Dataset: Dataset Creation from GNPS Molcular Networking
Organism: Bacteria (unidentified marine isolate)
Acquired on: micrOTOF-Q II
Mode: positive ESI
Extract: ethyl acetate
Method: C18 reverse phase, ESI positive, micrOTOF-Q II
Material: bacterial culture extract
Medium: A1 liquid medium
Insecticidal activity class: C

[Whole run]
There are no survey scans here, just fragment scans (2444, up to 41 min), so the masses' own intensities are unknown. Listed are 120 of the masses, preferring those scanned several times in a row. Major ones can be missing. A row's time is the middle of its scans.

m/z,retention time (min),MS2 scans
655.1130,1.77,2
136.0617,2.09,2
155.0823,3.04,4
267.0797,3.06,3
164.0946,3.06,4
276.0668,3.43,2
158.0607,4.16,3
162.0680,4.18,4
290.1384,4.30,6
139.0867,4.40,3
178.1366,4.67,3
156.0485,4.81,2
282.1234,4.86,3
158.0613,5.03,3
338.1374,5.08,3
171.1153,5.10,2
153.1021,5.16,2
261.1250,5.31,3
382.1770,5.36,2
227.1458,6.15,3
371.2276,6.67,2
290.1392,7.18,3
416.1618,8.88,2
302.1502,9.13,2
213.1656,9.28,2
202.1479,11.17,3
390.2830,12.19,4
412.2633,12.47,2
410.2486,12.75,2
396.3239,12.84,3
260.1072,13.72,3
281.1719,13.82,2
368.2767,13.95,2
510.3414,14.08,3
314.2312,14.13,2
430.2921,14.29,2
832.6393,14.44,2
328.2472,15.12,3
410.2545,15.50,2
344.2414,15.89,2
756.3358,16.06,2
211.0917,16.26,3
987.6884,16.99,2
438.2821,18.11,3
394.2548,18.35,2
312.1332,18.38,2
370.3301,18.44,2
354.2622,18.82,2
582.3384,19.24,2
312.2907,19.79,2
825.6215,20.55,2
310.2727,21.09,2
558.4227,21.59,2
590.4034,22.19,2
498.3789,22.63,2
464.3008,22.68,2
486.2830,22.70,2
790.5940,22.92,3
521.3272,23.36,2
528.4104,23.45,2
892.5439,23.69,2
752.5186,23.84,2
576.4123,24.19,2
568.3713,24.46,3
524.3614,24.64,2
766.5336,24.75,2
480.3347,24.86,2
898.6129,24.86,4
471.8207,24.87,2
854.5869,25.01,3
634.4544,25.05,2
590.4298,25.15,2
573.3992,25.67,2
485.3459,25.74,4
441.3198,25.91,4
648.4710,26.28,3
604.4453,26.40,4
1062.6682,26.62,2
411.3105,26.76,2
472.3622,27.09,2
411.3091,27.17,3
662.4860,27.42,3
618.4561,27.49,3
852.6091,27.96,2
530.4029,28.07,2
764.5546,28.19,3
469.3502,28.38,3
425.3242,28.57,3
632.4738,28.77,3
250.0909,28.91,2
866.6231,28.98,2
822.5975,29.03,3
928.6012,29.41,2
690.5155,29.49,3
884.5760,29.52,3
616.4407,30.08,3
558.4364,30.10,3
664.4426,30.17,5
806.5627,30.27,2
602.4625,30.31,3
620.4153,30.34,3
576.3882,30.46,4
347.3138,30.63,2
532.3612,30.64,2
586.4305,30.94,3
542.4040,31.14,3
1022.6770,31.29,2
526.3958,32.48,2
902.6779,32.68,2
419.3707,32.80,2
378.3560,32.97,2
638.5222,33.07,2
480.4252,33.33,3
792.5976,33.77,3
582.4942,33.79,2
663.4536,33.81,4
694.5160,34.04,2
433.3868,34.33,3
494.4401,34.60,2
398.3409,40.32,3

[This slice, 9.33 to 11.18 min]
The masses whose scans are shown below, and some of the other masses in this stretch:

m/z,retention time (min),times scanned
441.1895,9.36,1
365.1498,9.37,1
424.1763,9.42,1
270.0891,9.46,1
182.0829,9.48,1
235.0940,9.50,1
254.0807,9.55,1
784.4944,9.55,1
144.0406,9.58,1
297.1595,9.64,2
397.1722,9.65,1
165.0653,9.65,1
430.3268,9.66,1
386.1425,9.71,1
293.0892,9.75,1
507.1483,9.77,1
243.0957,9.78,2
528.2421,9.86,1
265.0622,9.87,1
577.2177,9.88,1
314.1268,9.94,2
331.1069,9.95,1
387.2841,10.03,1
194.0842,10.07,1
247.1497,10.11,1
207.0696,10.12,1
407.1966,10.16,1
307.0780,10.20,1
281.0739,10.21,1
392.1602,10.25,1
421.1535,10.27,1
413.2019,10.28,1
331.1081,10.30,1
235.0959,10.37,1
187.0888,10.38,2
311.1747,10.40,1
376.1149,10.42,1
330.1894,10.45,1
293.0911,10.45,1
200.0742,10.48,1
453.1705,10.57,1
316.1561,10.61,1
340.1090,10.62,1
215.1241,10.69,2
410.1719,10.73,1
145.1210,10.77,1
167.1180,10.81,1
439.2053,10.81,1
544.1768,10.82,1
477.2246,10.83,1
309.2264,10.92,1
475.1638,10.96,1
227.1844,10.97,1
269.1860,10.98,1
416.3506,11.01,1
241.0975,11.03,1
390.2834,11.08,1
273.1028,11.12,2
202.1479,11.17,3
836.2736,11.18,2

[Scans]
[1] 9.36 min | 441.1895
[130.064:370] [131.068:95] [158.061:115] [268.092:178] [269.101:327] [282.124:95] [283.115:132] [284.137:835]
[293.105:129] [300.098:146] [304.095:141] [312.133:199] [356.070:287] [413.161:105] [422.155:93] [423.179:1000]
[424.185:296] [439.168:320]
Losses from the precursor: H2O to 423.179. Tentative formulas, best first: C24H24F3N4O+ 0.17. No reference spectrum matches.

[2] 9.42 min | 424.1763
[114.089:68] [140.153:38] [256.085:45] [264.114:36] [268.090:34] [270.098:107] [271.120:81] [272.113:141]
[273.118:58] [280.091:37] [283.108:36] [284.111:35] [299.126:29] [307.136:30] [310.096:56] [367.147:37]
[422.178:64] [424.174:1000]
No confident formula. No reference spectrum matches.

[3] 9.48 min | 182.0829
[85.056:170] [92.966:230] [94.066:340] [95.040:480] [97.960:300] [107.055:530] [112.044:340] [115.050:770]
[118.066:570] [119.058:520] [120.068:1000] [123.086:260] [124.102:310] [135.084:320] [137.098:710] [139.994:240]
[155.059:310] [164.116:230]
Losses from the precursor: CH2O2 + H2O to 118.066. Small ions: 94.066 C6H8N+. No confident formula. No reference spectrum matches.

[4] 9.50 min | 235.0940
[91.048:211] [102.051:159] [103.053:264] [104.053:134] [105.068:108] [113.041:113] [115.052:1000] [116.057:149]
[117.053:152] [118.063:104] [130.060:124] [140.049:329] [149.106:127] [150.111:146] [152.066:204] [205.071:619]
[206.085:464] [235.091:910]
Losses from the precursor: C5H8O4 to 103.053. Small ions: 117.053 C5H9O3+. No confident formula. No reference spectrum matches.

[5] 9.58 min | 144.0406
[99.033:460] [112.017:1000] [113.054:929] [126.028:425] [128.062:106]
Tentative composition C4H6N3O3+. Some main peaks are unassigned, so the spectrum may be mixed.

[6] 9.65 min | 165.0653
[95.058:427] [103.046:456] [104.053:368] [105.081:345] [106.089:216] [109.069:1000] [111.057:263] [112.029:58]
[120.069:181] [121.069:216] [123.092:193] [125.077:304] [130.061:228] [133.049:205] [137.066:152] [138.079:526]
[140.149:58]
Small ions: 111.057 C5H7N2O+. No confident formula. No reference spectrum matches.

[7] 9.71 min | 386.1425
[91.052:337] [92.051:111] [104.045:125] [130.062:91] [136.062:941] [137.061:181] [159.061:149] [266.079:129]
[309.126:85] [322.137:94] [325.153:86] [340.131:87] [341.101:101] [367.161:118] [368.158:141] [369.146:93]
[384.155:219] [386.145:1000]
C18H20N5O5+; most likely C18H19N5O5 as [M+H]+. No structure assigned. A better scan would help confirm this. (p = 0.79).
Candidates for C18H19N5O5 [M+H]+, with the chance of each: Cc1ccc(C(=O)OCC2OC(n3cnc4c(N)ncnc43)C(O)C2O)cc1, p=0.09; Nc1ncnc2c1ncn2C1OC(COC(=O)Cc2ccccc2)C(O)C1O, p=0.07; other, p=0.84
Annotated peaks: 91.052: C2H7N2O2+; 92.051: C6H6N+; 136.062: C5H6N5+; 137.061: C8H9O2+; 386.145: C18H20N5O5+ (precursor)

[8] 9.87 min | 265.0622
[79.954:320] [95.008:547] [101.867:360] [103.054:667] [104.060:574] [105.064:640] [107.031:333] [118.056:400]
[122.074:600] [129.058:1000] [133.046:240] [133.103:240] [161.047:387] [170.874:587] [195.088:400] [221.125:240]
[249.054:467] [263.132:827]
Small ions: 105.064 C3H9N2O2+. No confident formula. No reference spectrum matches.

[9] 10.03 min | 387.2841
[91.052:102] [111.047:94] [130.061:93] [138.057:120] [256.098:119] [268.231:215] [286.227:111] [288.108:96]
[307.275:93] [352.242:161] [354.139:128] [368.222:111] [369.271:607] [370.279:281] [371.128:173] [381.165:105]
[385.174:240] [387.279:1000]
Losses from the precursor: H2O to 369.271, H2O + NH3 to 352.242. No confident formula. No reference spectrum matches.

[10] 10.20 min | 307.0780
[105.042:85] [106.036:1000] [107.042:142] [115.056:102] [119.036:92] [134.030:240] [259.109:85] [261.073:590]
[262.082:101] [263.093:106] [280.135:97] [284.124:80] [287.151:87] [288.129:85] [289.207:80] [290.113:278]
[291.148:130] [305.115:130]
Losses from the precursor: CH2O2 to 261.073. Tentative formulas, best first: C11H19N2O4S2+ 0.10. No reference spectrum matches.

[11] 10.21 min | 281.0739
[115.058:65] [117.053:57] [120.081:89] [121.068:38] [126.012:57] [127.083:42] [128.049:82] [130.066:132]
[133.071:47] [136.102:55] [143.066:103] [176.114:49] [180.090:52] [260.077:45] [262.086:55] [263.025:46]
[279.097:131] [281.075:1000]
Small ions: 128.049 C9H6N+, 117.053 C5H9O3+. No confident formula. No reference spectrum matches.

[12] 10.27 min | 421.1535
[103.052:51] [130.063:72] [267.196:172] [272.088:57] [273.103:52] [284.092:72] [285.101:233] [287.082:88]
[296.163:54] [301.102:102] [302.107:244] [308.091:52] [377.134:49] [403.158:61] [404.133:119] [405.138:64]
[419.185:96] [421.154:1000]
No confident formula. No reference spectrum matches.

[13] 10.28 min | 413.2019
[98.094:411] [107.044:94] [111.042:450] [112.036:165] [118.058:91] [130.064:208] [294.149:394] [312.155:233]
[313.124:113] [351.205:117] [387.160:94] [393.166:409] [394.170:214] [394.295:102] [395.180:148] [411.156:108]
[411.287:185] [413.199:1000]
Small ions: 98.094 C6H12N+. No confident formula. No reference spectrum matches.

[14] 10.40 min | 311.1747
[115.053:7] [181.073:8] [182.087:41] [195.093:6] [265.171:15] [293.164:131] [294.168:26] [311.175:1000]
C19H23N2O2+; most likely C19H22N2O2 as [M+H]+. No structure assigned. (p = 0.96).
Candidates for C19H22N2O2 [M+H]+, with the chance of each: O=C(O)CCCCCCCc1nccc2c1[nH]c1ccccc12 (in silico), p=0.17; 9-cyclopenta[f]indazol-3-ylnonanoic acid, O=C(O)CCCCCCCCC1=NN=c2cc3c(cc21)=CC=C3, p=0.12; other, p=0.71
Annotated peaks: 115.053: C9H7+; 181.073: C12H9N2+; 265.171: C18H21N2+ (CH2O2 lost); 293.164: C19H21N2O+ (H2O lost); 311.175: C19H23N2O2+ (precursor)

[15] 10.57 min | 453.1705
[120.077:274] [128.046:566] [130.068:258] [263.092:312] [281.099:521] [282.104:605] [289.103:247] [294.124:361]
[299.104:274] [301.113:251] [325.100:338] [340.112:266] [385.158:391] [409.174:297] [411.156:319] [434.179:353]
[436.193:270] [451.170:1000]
Losses from the precursor: C2H2O to 411.156. No confident formula. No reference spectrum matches.

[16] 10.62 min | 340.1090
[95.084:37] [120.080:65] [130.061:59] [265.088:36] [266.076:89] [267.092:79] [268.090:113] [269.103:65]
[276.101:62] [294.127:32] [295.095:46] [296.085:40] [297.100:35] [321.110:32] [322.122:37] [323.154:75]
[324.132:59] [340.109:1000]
Losses from the precursor: HNCO to 297.100. No confident formula. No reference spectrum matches.

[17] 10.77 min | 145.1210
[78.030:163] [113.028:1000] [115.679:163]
Tentative composition C8H17O2+. A better scan would help confirm this. Some main peaks are unassigned, so the spectrum may be mixed.

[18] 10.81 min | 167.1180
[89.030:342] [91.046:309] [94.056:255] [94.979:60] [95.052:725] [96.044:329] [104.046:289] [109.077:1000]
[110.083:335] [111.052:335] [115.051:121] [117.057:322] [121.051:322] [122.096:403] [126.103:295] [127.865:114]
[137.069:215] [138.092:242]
Composition C9H15N2O+; not identified further. (p = 0.94).
Annotated peaks: 96.044: C5H6NO+ (C4H9N lost); 109.077: C6H9N2+ (C3H6O lost); 122.096: C8H12N+ (CH3NO lost); 137.069: C7H9N2O+ (C2H6 lost); 138.092: C8H12NO+ (CH3N lost)

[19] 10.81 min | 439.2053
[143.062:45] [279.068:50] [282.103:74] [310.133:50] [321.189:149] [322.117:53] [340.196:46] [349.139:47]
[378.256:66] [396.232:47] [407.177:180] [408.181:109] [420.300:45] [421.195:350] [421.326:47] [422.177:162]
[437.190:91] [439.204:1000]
Losses from the precursor: NH3 to 422.177, H2O to 421.195, CH4O to 407.177. No confident formula. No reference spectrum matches.

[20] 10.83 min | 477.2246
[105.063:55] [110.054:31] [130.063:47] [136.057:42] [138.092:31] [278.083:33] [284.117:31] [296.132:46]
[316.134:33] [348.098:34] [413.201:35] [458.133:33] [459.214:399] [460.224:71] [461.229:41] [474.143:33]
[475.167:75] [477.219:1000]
Losses from the precursor: H2O to 459.214. No confident formula. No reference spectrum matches.

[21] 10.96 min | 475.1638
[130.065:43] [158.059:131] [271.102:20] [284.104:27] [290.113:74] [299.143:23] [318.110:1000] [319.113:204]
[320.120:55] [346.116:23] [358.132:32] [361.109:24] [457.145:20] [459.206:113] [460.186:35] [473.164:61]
C30H23N2O4+; most likely C30H22N2O4 as [M+H]+. No structure assigned. (p = 0.75).
Candidates for C30H22N2O4 [M+H]+, with the chance of each: O=C(OCC(=O)c1c[nH]c2ccccc12)c1c2c(nc3ccccc13)C(=Cc1ccc(O)cc1)CC2, p=0.45; Oc1ccc(COc2cccc3c(OCc4ccc(O)c5ncccc45)cccc23)c2cccnc12, p=0.05; other, p=0.50
Annotated peaks: 130.065: C9H8N+; 158.059: C10H8NO+; 290.113: C19H16NO2+; 318.110: C20H16NO3+

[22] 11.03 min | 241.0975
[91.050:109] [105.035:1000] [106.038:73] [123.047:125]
Tentative formulas, best first: C11H14FN2O3+ 0.20. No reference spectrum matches.

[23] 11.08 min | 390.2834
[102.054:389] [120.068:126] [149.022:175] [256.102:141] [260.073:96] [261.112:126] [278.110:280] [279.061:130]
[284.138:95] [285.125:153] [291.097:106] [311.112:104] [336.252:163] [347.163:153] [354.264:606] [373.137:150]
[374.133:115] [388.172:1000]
Losses from the precursor: 3 H2O to 336.252. Small ions: 102.054 C4H8NO2+. No confident formula. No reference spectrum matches.

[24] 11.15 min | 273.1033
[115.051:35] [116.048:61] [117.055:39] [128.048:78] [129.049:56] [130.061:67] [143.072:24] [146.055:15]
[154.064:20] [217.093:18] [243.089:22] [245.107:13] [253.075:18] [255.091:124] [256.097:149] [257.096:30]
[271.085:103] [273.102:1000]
Losses from the precursor: H2O to 255.091, CH2O to 243.089. No confident formula. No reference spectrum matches.

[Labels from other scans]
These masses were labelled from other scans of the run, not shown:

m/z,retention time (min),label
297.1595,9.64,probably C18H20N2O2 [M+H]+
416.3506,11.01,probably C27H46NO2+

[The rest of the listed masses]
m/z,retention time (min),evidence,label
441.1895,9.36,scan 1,not assigned
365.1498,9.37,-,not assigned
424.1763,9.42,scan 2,not assigned
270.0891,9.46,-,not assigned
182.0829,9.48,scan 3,not assigned
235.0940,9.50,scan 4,not assigned
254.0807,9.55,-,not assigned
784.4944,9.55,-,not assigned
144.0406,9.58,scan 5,tentatively C4H6N3O3+ (the spectrum may be mixed)
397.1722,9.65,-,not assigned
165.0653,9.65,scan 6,not assigned
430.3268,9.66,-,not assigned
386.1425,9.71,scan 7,probably C18H19N5O5 [M+H]+
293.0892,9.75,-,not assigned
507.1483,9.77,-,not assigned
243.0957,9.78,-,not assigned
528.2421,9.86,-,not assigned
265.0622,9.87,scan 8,not assigned
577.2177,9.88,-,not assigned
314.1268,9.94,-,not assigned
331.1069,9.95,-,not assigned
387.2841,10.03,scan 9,not assigned
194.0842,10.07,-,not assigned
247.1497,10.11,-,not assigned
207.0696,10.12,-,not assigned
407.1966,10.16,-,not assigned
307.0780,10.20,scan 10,not assigned
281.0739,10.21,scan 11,not assigned
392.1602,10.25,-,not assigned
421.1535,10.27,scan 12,not assigned
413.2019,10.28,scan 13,not assigned
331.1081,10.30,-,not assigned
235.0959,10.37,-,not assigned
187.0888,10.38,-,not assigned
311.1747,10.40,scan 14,probably C19H22N2O2 [M+H]+
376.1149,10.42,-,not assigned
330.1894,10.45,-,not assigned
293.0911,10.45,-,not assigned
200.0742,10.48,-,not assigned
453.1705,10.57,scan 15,not assigned
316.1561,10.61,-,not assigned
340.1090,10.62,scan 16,not assigned
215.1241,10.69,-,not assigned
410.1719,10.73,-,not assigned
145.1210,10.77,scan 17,tentatively C8H17O2+ (the spectrum may be mixed)
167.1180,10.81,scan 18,C9H15N2O+
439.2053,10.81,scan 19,not assigned
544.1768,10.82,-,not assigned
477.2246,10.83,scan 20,not assigned
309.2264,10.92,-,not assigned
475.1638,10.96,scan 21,probably C30H22N2O4 [M+H]+
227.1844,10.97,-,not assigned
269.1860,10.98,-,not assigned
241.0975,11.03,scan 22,not assigned
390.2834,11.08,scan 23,not assigned
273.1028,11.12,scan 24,not assigned
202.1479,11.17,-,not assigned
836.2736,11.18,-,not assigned